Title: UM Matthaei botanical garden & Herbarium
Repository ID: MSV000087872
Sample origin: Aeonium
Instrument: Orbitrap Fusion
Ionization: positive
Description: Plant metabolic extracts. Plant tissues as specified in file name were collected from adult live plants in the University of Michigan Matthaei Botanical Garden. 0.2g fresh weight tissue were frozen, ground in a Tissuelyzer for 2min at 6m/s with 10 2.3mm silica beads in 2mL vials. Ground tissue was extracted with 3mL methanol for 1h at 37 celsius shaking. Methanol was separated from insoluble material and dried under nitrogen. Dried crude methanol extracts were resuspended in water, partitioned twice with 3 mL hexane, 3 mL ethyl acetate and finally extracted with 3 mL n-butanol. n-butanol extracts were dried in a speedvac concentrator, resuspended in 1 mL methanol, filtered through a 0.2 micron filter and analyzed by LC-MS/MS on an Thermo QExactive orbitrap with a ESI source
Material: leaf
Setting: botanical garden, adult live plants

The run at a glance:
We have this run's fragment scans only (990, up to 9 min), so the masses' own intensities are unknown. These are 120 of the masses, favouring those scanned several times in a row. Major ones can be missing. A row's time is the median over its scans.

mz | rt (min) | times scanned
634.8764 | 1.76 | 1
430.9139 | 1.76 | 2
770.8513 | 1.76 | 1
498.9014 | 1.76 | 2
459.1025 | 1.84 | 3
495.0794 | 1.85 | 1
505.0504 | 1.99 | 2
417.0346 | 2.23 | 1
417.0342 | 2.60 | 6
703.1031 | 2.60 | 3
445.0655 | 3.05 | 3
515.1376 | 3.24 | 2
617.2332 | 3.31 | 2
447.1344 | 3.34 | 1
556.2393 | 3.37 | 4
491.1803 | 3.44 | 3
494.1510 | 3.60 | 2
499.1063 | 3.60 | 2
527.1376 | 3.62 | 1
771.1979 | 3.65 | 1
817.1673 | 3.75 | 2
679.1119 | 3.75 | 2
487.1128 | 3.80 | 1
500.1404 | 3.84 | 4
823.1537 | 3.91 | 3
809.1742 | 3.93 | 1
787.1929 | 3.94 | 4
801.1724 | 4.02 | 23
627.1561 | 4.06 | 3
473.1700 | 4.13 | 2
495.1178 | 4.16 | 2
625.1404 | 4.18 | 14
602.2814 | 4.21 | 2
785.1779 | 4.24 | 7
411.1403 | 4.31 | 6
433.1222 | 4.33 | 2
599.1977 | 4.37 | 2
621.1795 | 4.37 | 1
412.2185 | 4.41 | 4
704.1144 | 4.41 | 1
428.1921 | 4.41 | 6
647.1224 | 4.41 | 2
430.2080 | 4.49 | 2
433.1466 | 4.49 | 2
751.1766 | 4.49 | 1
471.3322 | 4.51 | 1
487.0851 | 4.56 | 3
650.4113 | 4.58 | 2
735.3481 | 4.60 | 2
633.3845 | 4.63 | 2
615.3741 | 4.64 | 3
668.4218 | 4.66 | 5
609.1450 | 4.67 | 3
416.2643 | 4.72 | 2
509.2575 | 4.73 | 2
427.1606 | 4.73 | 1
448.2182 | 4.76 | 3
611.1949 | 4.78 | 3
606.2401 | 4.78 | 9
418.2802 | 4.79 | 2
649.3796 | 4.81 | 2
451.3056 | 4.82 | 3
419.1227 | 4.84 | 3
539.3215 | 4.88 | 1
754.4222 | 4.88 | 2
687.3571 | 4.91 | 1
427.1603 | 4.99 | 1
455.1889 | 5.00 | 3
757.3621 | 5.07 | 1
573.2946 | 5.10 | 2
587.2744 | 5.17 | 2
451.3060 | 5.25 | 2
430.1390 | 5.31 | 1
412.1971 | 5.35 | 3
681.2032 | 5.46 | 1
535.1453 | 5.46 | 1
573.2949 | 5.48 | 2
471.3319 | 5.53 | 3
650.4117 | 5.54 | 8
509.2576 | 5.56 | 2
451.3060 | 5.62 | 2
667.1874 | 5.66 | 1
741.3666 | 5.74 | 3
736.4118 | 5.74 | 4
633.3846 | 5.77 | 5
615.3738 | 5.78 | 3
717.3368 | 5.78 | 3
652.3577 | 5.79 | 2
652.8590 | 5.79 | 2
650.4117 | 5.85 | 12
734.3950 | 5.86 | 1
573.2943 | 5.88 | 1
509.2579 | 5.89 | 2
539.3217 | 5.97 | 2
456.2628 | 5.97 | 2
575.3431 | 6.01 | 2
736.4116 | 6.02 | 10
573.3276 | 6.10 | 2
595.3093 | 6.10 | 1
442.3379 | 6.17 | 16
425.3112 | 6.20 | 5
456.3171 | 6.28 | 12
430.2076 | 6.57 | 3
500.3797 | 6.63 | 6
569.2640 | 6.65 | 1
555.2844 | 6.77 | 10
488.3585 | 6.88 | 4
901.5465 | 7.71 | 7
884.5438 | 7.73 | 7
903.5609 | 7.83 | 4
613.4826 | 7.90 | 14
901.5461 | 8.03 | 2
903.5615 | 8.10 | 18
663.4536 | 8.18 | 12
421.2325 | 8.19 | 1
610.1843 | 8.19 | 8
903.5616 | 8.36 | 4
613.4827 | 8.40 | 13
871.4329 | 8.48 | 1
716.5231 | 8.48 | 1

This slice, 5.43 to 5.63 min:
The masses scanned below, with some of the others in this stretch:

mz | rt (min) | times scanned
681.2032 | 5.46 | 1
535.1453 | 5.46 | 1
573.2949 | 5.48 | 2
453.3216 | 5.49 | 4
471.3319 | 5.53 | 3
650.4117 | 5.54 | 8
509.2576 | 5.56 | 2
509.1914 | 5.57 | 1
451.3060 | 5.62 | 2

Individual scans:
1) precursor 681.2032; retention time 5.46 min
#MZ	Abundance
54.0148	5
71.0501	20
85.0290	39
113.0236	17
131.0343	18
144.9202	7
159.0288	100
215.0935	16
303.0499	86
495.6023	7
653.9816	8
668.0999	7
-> C31H37O17+; most likely C31H36O17 as [M+H]+. No structure assigned. Estimated probability 0.72. Class: Flavonoids.
Possible structures for C31H36O17 [M+H]+ (probability):
CCCC(=O)OC1C(O)C(COC2OC(C)C(O)C(O)C2O)OC(Oc2c(-c3ccc(O)c(O)c3)oc3cc(O)cc(O)c3c2=O)C1O, p=0.17
CCCC(=O)OC1C(C)OC(OCC2OC(Oc3c(-c4ccc(O)c(O)c4)oc4cc(O)cc(O)c4c3=O)C(O)C(O)C2O)C(O)C1O, p=0.07
CCCC(=O)OC1C(O)C(CO)OC(OC2C(C)OC(Oc3c(-c4ccc(O)c(O)c4)oc4cc(O)cc(O)c4c3=O)C(O)C2O)C1O, p=0.04
not listed, p=0.72
Peak formulas, by exact mass:
303.0499 C15H11O7+
159.0288 C6H7O5+
131.0343 C5H7O4+
113.0236 C5H5O3+
85.0290 C4H5O2+
71.0501 C4H7O+

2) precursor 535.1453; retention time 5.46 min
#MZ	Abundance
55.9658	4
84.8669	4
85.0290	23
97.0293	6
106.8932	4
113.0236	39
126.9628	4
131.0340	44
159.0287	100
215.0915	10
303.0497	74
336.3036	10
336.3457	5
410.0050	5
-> [M+H]+ of C25H26O13; a weak lead is Parthenosin, CCCCOC(=O)C1OC(Oc2c(-c3ccc(O)c(O)c3)oc3cc(O)cc(O)c3c2=O)C(O)C(O)C1O or something close to it. Estimated probability 0.67.
Peak formulas, by exact mass:
303.0497 C15H11O7+
215.0915 C10H15O5+
159.0287 C6H7O5+
131.0340 C5H7O4+
113.0236 C5H5O3+
97.0293 C5H5O2+
85.0290 C4H5O2+

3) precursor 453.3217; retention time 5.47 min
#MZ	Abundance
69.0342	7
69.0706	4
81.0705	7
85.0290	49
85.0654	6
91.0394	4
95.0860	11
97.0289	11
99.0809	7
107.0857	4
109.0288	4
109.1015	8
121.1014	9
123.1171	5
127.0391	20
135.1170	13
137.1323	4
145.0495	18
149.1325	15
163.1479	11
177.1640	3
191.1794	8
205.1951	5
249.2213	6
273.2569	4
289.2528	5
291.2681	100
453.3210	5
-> Ion formula probably C26H45O6+. Estimated probability 0.82.
Peak formulas, by exact mass:
453.3210 precursor
291.2681 C20H35O+ loss of C6H10O5
289.2528 C20H33O+ loss of C6H12O5
249.2213 C17H29O+
205.1951 C15H25+
191.1794 C14H23+
163.1479 C12H19+
149.1325 C11H17+
145.0495 C6H9O4+
135.1170 C10H15+
127.0391 C6H7O3+
123.1171 C9H15+
121.1014 C9H13+
109.1015 C8H13+
99.0809 C6H11O+
97.0289 C5H5O2+
95.0860 C7H11+
91.0394 C3H7O3+
85.0654 C5H9O+
85.0290 C4H5O2+
81.0705 C6H9+
69.0342 C4H5O+

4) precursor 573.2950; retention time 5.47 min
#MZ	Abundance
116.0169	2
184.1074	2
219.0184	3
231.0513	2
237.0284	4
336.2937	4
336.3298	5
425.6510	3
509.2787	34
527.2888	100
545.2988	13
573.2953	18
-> C34H41N2O6+; most likely C34H40N2O6 as [M+H]+. No structure assigned. Estimated probability 0.71.
Possible structures for C34H40N2O6 [M+H]+ (probability):
CC(C)=CCCC(C)=CCCC1(C)Oc2c(c(O)cc3c2CN(C(Cc2c[nH]c4ccccc24)C(=O)O)C3=O)CC1O, p=0.41
not listed, p=0.59
Peak formulas, by exact mass:
573.2953 precursor
545.2988 C33H41N2O5+ loss of CO
527.2888 C33H39N2O4+ loss of CH2O2
509.2787 C33H37N2O3+ loss of CH2O2 + H2O

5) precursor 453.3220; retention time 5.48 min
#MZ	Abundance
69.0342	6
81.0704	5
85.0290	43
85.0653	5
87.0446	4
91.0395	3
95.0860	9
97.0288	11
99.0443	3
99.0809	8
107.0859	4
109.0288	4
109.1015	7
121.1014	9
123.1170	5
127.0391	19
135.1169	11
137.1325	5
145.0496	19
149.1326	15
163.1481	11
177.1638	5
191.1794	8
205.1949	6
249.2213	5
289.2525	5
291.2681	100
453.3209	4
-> Ion formula probably C26H45O6+. Estimated probability 0.82.
Peak formulas, by exact mass:
453.3209 precursor
291.2681 C20H35O+ loss of C6H10O5
289.2525 C20H33O+ loss of C6H12O5
249.2213 C17H29O+
205.1949 C15H25+
191.1794 C14H23+
177.1638 C13H21+
163.1481 C12H19+
149.1326 C11H17+
145.0496 C6H9O4+
137.1325 C10H17+
135.1169 C10H15+
127.0391 C6H7O3+
123.1170 C9H15+
121.1014 C9H13+
109.1015 C8H13+
109.0288 C6H5O2+
99.0809 C6H11O+
97.0288 C5H5O2+
95.0860 C7H11+
85.0653 C5H9O+
85.0290 C4H5O2+
81.0704 C6H9+
69.0342 C4H5O+

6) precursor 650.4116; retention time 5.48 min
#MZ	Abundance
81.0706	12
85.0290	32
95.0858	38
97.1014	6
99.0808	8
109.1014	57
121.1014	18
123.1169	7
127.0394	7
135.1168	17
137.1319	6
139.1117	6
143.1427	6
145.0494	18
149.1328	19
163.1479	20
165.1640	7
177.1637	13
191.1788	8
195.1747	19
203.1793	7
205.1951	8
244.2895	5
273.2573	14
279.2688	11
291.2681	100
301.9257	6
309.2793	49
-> C32H60NO12+; most likely C32H56O12 as [M+NH4]+. No structure assigned. Estimated probability 0.98. Class: Prenol lipids.
Peak formulas, by exact mass:
309.2793 C20H37O2+
291.2681 C20H35O+
279.2688 C19H35O+
273.2573 C20H33+
205.1951 C15H25+
203.1793 C15H23+
195.1747 C13H23O+
191.1788 C14H23+
177.1637 C13H21+
165.1640 C12H21+
163.1479 C12H19+
149.1328 C11H17+
145.0494 C6H9O4+
143.1427 C9H19O+
139.1117 C9H15O+
137.1319 C10H17+
135.1168 C10H15+
127.0394 C6H7O3+
123.1169 C9H15+
121.1014 C9H13+
109.1014 C8H13+
99.0808 C6H11O+
97.1014 C7H13+
95.0858 C7H11+
85.0290 C4H5O2+
81.0706 C6H9+

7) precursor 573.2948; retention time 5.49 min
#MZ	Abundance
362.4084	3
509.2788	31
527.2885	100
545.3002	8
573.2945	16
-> C34H41N2O6+; most likely C34H40N2O6 as [M+H]+. No structure assigned. Estimated probability 0.72.
Possible structures for C34H40N2O6 [M+H]+ (probability):
CC(C)=CCCC(C)=CCCC1(C)Oc2c(c(O)cc3c2CN(C(Cc2c[nH]c4ccccc24)C(=O)O)C3=O)CC1O, p=0.41
not listed, p=0.59
Peak formulas, by exact mass:
573.2945 precursor
545.3002 C33H41N2O5+ loss of CO
527.2885 C33H39N2O4+ loss of CH2O2
509.2788 C33H37N2O3+ loss of CH2O2 + H2O

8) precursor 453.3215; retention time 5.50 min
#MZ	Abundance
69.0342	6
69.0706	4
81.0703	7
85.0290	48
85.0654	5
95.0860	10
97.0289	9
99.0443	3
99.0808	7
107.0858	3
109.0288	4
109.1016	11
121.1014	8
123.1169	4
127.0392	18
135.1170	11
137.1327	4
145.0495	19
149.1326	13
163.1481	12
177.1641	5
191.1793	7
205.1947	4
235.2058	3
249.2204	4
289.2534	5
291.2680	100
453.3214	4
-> Ion formula probably C26H45O6+. Estimated probability 0.82.
Peak formulas, by exact mass:
453.3214 precursor
291.2680 C20H35O+ loss of C6H10O5
289.2534 C20H33O+ loss of C6H12O5
191.1793 C14H23+
177.1641 C13H21+
163.1481 C12H19+
149.1326 C11H17+
145.0495 C6H9O4+
135.1170 C10H15+
127.0392 C6H7O3+
123.1169 C9H15+
121.1014 C9H13+
109.1016 C8H13+
99.0808 C6H11O+
97.0289 C5H5O2+
95.0860 C7H11+
85.0654 C5H9O+
85.0290 C4H5O2+
81.0703 C6H9+
69.0342 C4H5O+

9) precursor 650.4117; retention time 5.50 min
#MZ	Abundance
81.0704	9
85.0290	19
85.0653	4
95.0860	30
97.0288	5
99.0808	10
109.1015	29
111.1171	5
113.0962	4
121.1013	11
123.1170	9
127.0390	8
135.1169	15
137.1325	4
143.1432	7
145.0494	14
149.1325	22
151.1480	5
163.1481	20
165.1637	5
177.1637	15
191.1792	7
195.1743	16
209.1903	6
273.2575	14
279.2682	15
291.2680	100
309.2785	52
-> C32H60NO12+; most likely C32H56O12 as [M+NH4]+. No structure assigned. Estimated probability 0.98. Class: Prenol lipids.
Peak formulas, by exact mass:
309.2785 C20H37O2+
291.2680 C20H35O+
279.2682 C19H35O+
273.2575 C20H33+
209.1903 C14H25O+
195.1743 C13H23O+
191.1792 C14H23+
177.1637 C13H21+
165.1637 C12H21+
163.1481 C12H19+
151.1480 C11H19+
149.1325 C11H17+
145.0494 C6H9O4+
143.1432 C9H19O+
137.1325 C10H17+
135.1169 C10H15+
127.0390 C6H7O3+
123.1170 C9H15+
121.1013 C9H13+
113.0962 C7H13O+
111.1171 C8H15+
109.1015 C8H13+
99.0808 C6H11O+
97.0288 C5H5O2+
95.0860 C7H11+
85.0653 C5H9O+
85.0290 C4H5O2+
81.0704 C6H9+

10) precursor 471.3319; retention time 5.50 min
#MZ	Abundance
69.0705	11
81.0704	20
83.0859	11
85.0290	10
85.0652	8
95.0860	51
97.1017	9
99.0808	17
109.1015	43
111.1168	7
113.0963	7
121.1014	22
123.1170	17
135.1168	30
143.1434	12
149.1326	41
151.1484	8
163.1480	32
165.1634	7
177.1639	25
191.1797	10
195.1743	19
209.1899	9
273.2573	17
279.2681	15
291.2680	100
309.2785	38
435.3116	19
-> Ion formula C26H47O7+; adduct and structure open. Estimated probability 0.99.
Peak formulas, by exact mass:
435.3116 C26H43O5+ loss of 2 H2O
309.2785 C20H37O2+ loss of C6H10O5
291.2680 C20H35O+ loss of C6H12O6
279.2681 C19H35O+ loss of C7H12O6
273.2573 C20H33+ loss of C6H14O7
209.1899 C14H25O+
195.1743 C13H23O+
191.1797 C14H23+
177.1639 C13H21+
165.1634 C12H21+
163.1480 C12H19+
151.1484 C11H19+
149.1326 C11H17+
143.1434 C9H19O+
135.1168 C10H15+
123.1170 C9H15+
121.1014 C9H13+
113.0963 C7H13O+
111.1168 C8H15+
109.1015 C8H13+
99.0808 C6H11O+
97.1017 C7H13+
95.0860 C7H11+
85.0652 C5H9O+
85.0290 C4H5O2+
83.0859 C6H11+
81.0704 C6H9+
69.0705 C5H9+

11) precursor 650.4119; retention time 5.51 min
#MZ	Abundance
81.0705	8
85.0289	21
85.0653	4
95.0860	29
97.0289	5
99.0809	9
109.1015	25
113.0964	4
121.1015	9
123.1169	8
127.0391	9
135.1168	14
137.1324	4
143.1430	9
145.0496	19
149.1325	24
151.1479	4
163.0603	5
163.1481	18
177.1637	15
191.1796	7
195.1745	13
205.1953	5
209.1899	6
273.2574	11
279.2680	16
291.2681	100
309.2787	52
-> C32H60NO12+; most likely C32H56O12 as [M+NH4]+. No structure assigned. Estimated probability 0.98. Class: Prenol lipids.
Peak formulas, by exact mass:
309.2787 C20H37O2+
291.2681 C20H35O+
279.2680 C19H35O+
273.2574 C20H33+
209.1899 C14H25O+
205.1953 C15H25+
195.1745 C13H23O+
191.1796 C14H23+
177.1637 C13H21+
163.1481 C12H19+
163.0603 C6H11O5+
149.1325 C11H17+
145.0496 C6H9O4+
143.1430 C9H19O+
135.1168 C10H15+
127.0391 C6H7O3+
123.1169 C9H15+
121.1015 C9H13+
113.0964 C7H13O+
109.1015 C8H13+
99.0809 C6H11O+
97.0289 C5H5O2+
95.0860 C7H11+
85.0653 C5H9O+
85.0289 C4H5O2+
81.0705 C6H9+

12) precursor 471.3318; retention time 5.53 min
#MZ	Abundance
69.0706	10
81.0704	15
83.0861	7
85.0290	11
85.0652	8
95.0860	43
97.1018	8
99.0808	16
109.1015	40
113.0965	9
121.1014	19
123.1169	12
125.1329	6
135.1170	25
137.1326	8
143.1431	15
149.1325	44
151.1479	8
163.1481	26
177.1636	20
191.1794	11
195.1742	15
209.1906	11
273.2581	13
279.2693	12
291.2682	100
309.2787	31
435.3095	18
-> Ion formula C26H47O7+; adduct and structure open. Estimated probability 0.99.
Peak formulas, by exact mass:
435.3095 C26H43O5+ loss of 2 H2O
309.2787 C20H37O2+ loss of C6H10O5
291.2682 C20H35O+ loss of C6H12O6
279.2693 C19H35O+ loss of C7H12O6
273.2581 C20H33+ loss of C6H14O7
209.1906 C14H25O+
195.1742 C13H23O+
191.1794 C14H23+
177.1636 C13H21+
163.1481 C12H19+
151.1479 C11H19+
149.1325 C11H17+
143.1431 C9H19O+
137.1326 C10H17+
135.1170 C10H15+
125.1329 C9H17+
123.1169 C9H15+
121.1014 C9H13+
113.0965 C7H13O+
109.1015 C8H13+
99.0808 C6H11O+
97.1018 C7H13+
95.0860 C7H11+
85.0652 C5H9O+
85.0290 C4H5O2+
83.0861 C6H11+
81.0704 C6H9+
69.0706 C5H9+

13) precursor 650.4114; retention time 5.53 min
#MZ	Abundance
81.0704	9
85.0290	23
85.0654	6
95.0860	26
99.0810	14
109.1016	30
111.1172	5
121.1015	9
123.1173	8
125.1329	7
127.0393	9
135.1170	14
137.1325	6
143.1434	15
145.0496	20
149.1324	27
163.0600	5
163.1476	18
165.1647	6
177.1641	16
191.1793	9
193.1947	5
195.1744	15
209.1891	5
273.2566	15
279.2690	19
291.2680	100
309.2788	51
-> C32H60NO12+; most likely C32H56O12 as [M+NH4]+. No structure assigned. Estimated probability 0.97.
Peak formulas, by exact mass:
309.2788 C20H37O2+
291.2680 C20H35O+
279.2690 C19H35O+
273.2566 C20H33+
209.1891 C14H25O+
195.1744 C13H23O+
193.1947 C14H25+
191.1793 C14H23+
177.1641 C13H21+
165.1647 C12H21+
163.1476 C12H19+
163.0600 C6H11O5+
149.1324 C11H17+
145.0496 C6H9O4+
143.1434 C9H19O+
137.1325 C10H17+
135.1170 C10H15+
127.0393 C6H7O3+
125.1329 C9H17+
123.1173 C9H15+
121.1015 C9H13+
111.1172 C8H15+
109.1016 C8H13+
99.0810 C6H11O+
95.0860 C7H11+
85.0654 C5H9O+
85.0290 C4H5O2+
81.0704 C6H9+

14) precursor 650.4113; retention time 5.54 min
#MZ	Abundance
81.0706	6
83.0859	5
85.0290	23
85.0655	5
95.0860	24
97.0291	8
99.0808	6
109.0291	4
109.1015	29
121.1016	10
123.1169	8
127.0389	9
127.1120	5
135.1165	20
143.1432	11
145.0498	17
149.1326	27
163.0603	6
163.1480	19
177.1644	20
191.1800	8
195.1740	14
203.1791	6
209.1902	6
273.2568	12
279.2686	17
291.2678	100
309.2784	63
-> C32H60NO12+; most likely C32H56O12 as [M+NH4]+. No structure assigned. Estimated probability 0.98. Class: Prenol lipids.
Peak formulas, by exact mass:
309.2784 C20H37O2+
291.2678 C20H35O+
279.2686 C19H35O+
273.2568 C20H33+
209.1902 C14H25O+
203.1791 C15H23+
195.1740 C13H23O+
191.1800 C14H23+
177.1644 C13H21+
163.1480 C12H19+
163.0603 C6H11O5+
149.1326 C11H17+
145.0498 C6H9O4+
143.1432 C9H19O+
135.1165 C10H15+
127.1120 C8H15O+
127.0389 C6H7O3+
123.1169 C9H15+
121.1016 C9H13+
109.1015 C8H13+
109.0291 C6H5O2+
99.0808 C6H11O+
97.0291 C5H5O2+
95.0860 C7H11+
85.0655 C5H9O+
85.0290 C4H5O2+
83.0859 C6H11+
81.0706 C6H9+

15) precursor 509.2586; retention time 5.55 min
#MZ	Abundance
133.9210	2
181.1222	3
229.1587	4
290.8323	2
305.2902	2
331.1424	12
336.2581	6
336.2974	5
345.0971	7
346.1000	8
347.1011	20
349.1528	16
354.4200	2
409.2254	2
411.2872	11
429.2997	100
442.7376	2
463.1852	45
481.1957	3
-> Ion formula probably C27H41O7S+. A better scan would help confirm this.

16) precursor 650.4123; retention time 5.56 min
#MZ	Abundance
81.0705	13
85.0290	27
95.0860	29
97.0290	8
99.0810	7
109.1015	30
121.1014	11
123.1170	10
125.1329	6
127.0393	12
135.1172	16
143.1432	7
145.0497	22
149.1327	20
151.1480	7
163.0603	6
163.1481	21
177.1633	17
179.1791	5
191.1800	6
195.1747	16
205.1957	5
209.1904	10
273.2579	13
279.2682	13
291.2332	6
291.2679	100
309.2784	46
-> C32H60NO12+; most likely C32H56O12 as [M+NH4]+. No structure assigned. Estimated probability 0.97.
Peak formulas, by exact mass:
309.2784 C20H37O2+
291.2679 C20H35O+
291.2332 C19H31O2+
279.2682 C19H35O+
273.2579 C20H33+
209.1904 C14H25O+
205.1957 C15H25+
195.1747 C13H23O+
191.1800 C14H23+
179.1791 C13H23+
177.1633 C13H21+
163.1481 C12H19+
163.0603 C6H11O5+
151.1480 C11H19+
149.1327 C11H17+
145.0497 C6H9O4+
143.1432 C9H19O+
135.1172 C10H15+
127.0393 C6H7O3+
125.1329 C9H17+
123.1170 C9H15+
121.1014 C9H13+
109.1015 C8H13+
99.0810 C6H11O+
97.0290 C5H5O2+
95.0860 C7H11+
85.0290 C4H5O2+
81.0705 C6H9+

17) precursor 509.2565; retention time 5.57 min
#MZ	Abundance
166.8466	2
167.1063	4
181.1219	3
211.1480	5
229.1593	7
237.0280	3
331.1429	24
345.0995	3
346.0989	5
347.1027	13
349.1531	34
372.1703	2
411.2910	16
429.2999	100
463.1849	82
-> Ion formula probably C27H41O7S+. A better scan would help confirm this. Much of the strong signal is not assigned to this ion.

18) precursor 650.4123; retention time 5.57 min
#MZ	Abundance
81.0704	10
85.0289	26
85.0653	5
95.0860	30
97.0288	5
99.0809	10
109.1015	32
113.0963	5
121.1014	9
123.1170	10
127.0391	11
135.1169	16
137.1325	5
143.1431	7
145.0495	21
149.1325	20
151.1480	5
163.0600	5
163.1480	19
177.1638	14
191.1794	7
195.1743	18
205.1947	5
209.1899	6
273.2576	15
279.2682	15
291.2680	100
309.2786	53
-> C32H60NO12+; most likely C32H56O12 as [M+NH4]+. No structure assigned. Estimated probability 0.98. Class: Prenol lipids.
Peak formulas, by exact mass:
309.2786 C20H37O2+
291.2680 C20H35O+
279.2682 C19H35O+
273.2576 C20H33+
209.1899 C14H25O+
205.1947 C15H25+
195.1743 C13H23O+
191.1794 C14H23+
177.1638 C13H21+
163.1480 C12H19+
163.0600 C6H11O5+
151.1480 C11H19+
149.1325 C11H17+
145.0495 C6H9O4+
143.1431 C9H19O+
137.1325 C10H17+
135.1169 C10H15+
127.0391 C6H7O3+
123.1170 C9H15+
121.1014 C9H13+
113.0963 C7H13O+
109.1015 C8H13+
99.0809 C6H11O+
97.0288 C5H5O2+
95.0860 C7H11+
85.0653 C5H9O+
85.0289 C4H5O2+
81.0704 C6H9+

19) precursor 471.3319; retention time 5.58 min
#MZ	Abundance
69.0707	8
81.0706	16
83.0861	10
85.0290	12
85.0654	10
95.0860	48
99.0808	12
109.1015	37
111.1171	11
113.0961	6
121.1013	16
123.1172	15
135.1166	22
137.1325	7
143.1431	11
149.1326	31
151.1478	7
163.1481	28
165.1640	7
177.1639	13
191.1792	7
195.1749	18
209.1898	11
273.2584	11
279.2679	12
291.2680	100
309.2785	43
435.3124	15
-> Ion formula C26H47O7+; adduct and structure open. Estimated probability 0.99.
Peak formulas, by exact mass:
435.3124 C26H43O5+ loss of 2 H2O
309.2785 C20H37O2+ loss of C6H10O5
291.2680 C20H35O+ loss of C6H12O6
279.2679 C19H35O+ loss of C7H12O6
273.2584 C20H33+ loss of C6H14O7
209.1898 C14H25O+
195.1749 C13H23O+
191.1792 C14H23+
177.1639 C13H21+
165.1640 C12H21+
163.1481 C12H19+
151.1478 C11H19+
149.1326 C11H17+
143.1431 C9H19O+
137.1325 C10H17+
135.1166 C10H15+
123.1172 C9H15+
121.1013 C9H13+
113.0961 C7H13O+
111.1171 C8H15+
109.1015 C8H13+
99.0808 C6H11O+
95.0860 C7H11+
85.0654 C5H9O+
85.0290 C4H5O2+
83.0861 C6H11+
81.0706 C6H9+
69.0707 C5H9+

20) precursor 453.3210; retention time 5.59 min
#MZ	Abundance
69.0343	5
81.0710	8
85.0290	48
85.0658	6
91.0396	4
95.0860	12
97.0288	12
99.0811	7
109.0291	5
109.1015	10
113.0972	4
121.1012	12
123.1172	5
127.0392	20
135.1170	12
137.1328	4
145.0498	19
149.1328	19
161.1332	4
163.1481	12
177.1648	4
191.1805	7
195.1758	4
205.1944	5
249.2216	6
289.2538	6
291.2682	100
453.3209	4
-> Ion formula probably C26H45O6+. Estimated probability 0.82.
Peak formulas, by exact mass:
453.3209 precursor
291.2682 C20H35O+ loss of C6H10O5
289.2538 C20H33O+ loss of C6H12O5
249.2216 C17H29O+
205.1944 C15H25+
191.1805 C14H23+
177.1648 C13H21+
163.1481 C12H19+
149.1328 C11H17+
145.0498 C6H9O4+
137.1328 C10H17+
135.1170 C10H15+
127.0392 C6H7O3+
123.1172 C9H15+
121.1012 C9H13+
109.1015 C8H13+
109.0291 C6H5O2+
99.0811 C6H11O+
97.0288 C5H5O2+
95.0860 C7H11+
91.0396 C3H7O3+
85.0658 C5H9O+
85.0290 C4H5O2+
69.0343 C4H5O+

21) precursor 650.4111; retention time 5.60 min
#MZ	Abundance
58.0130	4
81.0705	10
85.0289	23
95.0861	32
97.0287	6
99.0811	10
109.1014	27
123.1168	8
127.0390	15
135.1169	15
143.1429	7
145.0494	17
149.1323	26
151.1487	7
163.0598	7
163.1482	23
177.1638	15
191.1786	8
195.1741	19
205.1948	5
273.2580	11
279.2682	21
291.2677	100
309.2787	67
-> C32H60NO12+; most likely C32H56O12 as [M+NH4]+. No structure assigned. Estimated probability 0.98. Class: Prenol lipids.
Peak formulas, by exact mass:
309.2787 C20H37O2+
291.2677 C20H35O+
279.2682 C19H35O+
273.2580 C20H33+
205.1948 C15H25+
195.1741 C13H23O+
177.1638 C13H21+
163.1482 C12H19+
163.0598 C6H11O5+
151.1487 C11H19+
149.1323 C11H17+
145.0494 C6H9O4+
143.1429 C9H19O+
135.1169 C10H15+
127.0390 C6H7O3+
123.1168 C9H15+
109.1014 C8H13+
99.0811 C6H11O+
97.0287 C5H5O2+
95.0861 C7H11+
85.0289 C4H5O2+
81.0705 C6H9+

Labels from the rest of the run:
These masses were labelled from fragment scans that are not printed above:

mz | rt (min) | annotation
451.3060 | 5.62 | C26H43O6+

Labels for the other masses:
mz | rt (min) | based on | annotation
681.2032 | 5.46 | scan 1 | probably C31H36O17 [M+H]+
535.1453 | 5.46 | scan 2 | tentatively Parthenosin or an isomer, C25H26O13 [M+H]+
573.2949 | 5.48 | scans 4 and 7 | probably C34H40N2O6 [M+H]+
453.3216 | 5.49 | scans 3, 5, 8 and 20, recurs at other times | tentatively C26H45O6+ (perhaps background, or a peak's tail)
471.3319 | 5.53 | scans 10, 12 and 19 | C26H47O7+
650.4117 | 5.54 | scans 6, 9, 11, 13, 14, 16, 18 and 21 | probably C32H56O12 [M+NH4]+
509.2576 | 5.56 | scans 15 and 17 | tentatively C27H41O7S+
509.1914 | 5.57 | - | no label